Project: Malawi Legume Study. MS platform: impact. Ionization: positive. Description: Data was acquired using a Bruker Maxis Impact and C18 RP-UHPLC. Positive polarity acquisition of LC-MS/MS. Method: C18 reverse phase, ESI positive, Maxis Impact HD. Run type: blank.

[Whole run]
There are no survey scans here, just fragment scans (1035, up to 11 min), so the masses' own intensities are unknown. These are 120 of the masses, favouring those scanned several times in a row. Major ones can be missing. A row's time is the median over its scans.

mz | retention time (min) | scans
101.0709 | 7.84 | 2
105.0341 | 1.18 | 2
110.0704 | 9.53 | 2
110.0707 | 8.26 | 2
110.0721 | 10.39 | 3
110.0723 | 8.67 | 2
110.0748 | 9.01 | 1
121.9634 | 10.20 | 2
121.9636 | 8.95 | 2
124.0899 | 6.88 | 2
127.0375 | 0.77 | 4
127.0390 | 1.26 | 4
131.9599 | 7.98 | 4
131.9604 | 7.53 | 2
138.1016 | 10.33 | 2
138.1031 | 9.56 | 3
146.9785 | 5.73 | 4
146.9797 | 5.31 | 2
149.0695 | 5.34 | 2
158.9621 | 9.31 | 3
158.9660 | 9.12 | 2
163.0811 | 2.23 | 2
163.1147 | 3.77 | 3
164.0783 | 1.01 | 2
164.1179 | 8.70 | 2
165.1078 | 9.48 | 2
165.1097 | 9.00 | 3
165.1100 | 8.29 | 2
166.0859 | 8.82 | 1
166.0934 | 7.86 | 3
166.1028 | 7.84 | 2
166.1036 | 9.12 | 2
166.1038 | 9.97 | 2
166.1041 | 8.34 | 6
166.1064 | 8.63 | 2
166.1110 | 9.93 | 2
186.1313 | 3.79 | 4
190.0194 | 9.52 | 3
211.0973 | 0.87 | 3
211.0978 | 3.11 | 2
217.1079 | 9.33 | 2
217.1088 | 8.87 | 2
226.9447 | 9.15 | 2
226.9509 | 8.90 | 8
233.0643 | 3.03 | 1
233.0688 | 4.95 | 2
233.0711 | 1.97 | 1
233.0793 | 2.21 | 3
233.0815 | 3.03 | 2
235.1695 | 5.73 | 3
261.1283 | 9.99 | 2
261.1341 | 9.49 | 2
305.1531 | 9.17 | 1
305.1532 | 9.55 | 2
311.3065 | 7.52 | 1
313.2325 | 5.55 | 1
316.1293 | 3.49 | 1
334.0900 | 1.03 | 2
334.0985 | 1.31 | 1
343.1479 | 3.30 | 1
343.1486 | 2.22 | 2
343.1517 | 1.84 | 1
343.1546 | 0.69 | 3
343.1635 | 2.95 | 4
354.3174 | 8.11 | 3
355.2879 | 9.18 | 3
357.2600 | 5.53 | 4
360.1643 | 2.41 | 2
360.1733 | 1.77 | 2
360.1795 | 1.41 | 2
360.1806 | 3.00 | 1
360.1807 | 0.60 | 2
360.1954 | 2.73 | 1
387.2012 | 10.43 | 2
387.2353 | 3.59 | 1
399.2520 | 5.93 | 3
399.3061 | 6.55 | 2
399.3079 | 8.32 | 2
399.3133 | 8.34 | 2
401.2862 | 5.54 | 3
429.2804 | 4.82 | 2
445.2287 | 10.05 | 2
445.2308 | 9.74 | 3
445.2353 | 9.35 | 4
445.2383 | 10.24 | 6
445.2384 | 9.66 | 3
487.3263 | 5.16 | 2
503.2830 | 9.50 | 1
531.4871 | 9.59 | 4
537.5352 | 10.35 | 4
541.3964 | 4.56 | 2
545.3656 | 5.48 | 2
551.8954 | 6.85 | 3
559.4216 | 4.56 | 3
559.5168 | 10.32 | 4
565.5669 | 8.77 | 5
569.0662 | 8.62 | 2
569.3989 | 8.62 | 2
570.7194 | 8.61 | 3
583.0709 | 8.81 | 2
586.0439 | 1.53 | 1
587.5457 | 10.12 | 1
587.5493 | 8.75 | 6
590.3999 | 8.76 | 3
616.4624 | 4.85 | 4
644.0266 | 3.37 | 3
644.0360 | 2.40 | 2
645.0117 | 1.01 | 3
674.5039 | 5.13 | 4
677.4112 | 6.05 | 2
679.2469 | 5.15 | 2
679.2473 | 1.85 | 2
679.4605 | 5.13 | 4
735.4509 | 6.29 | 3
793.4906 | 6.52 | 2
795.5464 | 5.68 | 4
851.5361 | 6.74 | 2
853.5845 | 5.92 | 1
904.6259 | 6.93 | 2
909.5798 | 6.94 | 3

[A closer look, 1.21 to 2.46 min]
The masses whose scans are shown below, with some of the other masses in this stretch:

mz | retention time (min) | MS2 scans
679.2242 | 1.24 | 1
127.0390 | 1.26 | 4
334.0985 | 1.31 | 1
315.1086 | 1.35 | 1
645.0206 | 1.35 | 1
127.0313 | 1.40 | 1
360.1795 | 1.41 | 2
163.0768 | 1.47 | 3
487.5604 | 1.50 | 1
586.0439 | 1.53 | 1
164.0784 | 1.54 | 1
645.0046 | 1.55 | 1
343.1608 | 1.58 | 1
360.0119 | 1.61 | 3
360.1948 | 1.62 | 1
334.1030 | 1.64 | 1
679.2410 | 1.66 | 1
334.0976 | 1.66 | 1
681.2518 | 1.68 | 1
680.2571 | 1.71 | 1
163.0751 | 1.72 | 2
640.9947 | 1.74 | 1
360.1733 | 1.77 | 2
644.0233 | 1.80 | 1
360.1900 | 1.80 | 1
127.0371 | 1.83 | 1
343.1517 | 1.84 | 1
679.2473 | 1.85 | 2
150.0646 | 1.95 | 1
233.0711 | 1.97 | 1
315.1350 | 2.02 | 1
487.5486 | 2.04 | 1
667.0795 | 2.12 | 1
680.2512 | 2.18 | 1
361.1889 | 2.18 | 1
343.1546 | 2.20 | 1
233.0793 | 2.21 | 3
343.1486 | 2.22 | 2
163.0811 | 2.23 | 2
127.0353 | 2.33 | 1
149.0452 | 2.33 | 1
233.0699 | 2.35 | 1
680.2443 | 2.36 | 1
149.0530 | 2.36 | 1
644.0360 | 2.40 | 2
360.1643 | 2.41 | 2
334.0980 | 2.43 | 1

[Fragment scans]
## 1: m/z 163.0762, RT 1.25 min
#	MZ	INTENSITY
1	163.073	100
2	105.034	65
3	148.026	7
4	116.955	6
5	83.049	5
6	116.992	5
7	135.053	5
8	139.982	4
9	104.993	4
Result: Tentative formulas, best first: C10H11O2+ 0.78. Assuming C10H11O2+: peaks explained: 105.034 C7H5O+, 83.049 C5H7O+. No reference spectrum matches.

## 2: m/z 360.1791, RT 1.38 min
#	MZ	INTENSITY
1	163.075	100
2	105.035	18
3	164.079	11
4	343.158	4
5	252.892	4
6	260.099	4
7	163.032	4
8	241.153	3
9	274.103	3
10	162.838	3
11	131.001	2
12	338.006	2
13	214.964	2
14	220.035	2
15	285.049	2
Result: Tentative composition C20H26NO5+. A better scan would help confirm this.
Peak assignments:
- 163.075 C10H11O2+ loss of C10H15NO3

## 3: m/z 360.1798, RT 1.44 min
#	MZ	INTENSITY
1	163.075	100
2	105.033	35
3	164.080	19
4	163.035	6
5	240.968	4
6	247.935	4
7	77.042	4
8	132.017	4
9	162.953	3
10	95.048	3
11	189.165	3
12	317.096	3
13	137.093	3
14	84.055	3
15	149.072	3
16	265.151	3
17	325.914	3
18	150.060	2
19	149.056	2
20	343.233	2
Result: Tentative composition C20H26NO5+. A better scan would help confirm this.
Peak assignments:
- 105.033 C7H5O+
- 163.075 C10H11O2+ loss of C10H15NO3

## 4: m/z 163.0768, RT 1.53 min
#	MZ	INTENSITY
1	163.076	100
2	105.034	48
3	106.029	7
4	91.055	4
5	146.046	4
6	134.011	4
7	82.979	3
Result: C10H11O2+; most likely C10H10O2 as [M+H]+. No structure assigned.
Peak assignments:
- 91.055 C7H7+ loss of C3H4O2
- 105.034 C7H5O+ loss of C3H6O
- 163.076 C10H11O2+ (precursor)
Structure candidates for C10H10O2 [M+H]+, most likely first:
- Benzoylacetone, CC(=O)CC(=O)c1ccccc1 18%
- Allyl benzoate, C=CCOC(=O)c1ccccc1 14%
- 6-(furan-2-yl)hex-5-yn-2-one, CC(=O)CCC#Cc1ccco1 13%
- 3-methyl-2,4-benzodioxepine, CC1OC=c2ccccc2=CO1 12%
- 1-(7-methoxycyclohepta-1,3,4,6-tetraen-1-yl)ethanone, COC1=CC=C=CC=C1C(C)=O 6%
- other 37%

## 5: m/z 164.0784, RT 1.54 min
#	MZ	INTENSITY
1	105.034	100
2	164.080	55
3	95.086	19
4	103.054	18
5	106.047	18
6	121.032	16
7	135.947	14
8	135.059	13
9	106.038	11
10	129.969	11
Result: Tentative composition C10H11O2+. The selected precursor is its M+1 isotope peak.

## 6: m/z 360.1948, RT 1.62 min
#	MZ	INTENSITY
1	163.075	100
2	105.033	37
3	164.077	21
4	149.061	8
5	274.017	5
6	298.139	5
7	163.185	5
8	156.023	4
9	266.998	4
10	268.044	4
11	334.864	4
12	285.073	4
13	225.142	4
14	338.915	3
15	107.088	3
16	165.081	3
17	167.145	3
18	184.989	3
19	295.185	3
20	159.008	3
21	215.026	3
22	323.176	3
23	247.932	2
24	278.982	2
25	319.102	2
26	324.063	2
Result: Tentative composition C19H26N3O4+. A better scan would help confirm this.
Peak assignments:
- 105.033 C7H5O+
- 163.075 C10H11O2+ loss of C9H15N3O2

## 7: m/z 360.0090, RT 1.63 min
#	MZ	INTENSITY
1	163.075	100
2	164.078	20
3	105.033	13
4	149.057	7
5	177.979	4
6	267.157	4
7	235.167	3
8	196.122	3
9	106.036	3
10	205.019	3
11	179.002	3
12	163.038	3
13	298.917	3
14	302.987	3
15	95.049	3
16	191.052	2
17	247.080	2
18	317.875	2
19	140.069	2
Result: Tentative formulas, best first: C10H12NNaO10P+ 0.12. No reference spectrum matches.

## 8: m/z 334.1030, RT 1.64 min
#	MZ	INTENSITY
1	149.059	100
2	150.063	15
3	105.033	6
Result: Tentative formulas, best first: C15H16N3O6+ 0.51. Top candidate: [M+H]+ of C15H15N3O6. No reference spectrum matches.

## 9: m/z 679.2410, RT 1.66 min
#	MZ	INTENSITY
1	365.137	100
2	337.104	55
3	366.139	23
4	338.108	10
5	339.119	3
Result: Tentative composition C35H35N8O5S+. A better scan would help confirm this.
Structure candidates for C35H34N8O5S [M+H]+, most likely first:
- [C-]#[N+]C(=Cc1cc2c(s1)-c1ccc(N(C)CCOC(=O)NCc3ccc(COc4nc(N)nc5nc[nH]c45)cc3)cc1C2(C)C)C(=O)OC 13%
- COC(=O)C(C#N)=Cc1cc2c(s1)-c1ccc(N(C)CCOC(=O)NCc3ccc(COc4nc(N)nc5nc[nH]c45)cc3)cc1C2(C)C 8%
- other 79%

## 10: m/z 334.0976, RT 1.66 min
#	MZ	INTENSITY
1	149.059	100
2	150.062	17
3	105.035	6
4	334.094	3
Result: No formula scored well. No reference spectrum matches.

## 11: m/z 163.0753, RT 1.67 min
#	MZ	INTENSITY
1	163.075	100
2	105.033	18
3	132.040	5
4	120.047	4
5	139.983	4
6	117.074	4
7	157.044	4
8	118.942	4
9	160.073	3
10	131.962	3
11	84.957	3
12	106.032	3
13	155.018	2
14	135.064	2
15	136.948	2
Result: C10H11O2+; most likely C10H10O2 as [M+H]+. No structure assigned.

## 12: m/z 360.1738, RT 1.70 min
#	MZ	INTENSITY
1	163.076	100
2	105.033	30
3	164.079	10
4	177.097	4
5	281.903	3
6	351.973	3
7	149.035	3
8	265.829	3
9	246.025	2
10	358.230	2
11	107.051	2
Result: Tentative formulas, best first: C13H27N3NaO7+ 0.09. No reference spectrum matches.

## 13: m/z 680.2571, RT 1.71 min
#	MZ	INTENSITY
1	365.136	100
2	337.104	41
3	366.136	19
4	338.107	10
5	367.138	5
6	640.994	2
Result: Tentative formulas, best first: C32H42NO15+ 0.15. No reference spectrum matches.

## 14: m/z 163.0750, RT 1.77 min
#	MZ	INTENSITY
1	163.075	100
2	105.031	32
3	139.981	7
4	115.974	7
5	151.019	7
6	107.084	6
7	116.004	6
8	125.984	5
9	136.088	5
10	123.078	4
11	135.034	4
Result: Tentative composition C10H11O2+. A better scan would help confirm this.

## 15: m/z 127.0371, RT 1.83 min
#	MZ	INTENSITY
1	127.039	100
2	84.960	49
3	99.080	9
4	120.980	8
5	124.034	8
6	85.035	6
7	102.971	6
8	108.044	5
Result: Likely inorganic or metal-containing ion.

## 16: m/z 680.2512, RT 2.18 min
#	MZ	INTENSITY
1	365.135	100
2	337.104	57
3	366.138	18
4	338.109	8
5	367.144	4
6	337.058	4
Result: Tentative formulas, best first: C39H38NO10+ 0.12. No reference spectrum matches.

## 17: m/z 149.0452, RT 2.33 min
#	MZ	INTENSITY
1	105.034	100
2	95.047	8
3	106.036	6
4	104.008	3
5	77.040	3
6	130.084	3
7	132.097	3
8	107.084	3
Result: Tentative formulas, best first: C6H5N4O+ 0.45. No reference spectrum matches.

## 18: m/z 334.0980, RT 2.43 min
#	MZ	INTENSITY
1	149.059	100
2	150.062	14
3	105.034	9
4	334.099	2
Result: No formula scored well. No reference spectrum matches.

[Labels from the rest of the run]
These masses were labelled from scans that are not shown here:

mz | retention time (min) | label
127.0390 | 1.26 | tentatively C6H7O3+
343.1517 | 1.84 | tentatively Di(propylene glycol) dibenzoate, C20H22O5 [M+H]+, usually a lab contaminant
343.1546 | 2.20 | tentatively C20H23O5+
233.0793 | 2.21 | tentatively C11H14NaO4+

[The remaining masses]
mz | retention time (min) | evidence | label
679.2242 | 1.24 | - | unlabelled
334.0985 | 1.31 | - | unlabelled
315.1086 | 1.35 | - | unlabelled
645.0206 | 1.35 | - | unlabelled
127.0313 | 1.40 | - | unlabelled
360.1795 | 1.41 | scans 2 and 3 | tentatively C20H26NO5+
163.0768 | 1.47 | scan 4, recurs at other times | probably C10H10O2 [M+H]+ (perhaps background, or a peak's tail)
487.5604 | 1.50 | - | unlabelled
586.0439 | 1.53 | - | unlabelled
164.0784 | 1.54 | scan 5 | perhaps an isotope peak of C10H11O2+
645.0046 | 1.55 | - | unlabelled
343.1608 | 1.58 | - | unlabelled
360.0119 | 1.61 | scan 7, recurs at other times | unlabelled (perhaps background, or a peak's tail)
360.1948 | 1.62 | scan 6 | tentatively C19H26N3O4+
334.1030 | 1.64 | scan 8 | unlabelled
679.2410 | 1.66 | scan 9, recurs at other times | tentatively C35H35N8O5S+ (perhaps background, or a peak's tail)
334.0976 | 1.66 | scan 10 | unlabelled
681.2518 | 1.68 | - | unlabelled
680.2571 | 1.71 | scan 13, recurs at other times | unlabelled (perhaps background, or a peak's tail)
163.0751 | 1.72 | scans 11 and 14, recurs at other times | probably C10H10O2 [M+H]+ (perhaps background, or a peak's tail)
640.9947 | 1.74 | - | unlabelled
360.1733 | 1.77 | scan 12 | unlabelled
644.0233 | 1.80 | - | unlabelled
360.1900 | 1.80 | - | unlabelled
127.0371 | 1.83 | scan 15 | probably an inorganic or metal-containing ion
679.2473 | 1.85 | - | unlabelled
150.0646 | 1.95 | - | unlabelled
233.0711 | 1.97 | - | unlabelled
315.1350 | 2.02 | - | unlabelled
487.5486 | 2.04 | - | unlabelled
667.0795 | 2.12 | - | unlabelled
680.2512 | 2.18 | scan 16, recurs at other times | unlabelled (perhaps background, or a peak's tail)
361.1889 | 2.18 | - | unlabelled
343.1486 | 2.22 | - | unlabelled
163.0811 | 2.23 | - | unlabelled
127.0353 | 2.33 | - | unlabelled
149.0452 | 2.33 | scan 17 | unlabelled
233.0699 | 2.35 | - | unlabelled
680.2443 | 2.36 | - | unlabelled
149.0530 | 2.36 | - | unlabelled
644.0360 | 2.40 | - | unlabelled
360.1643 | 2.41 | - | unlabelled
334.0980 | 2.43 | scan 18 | unlabelled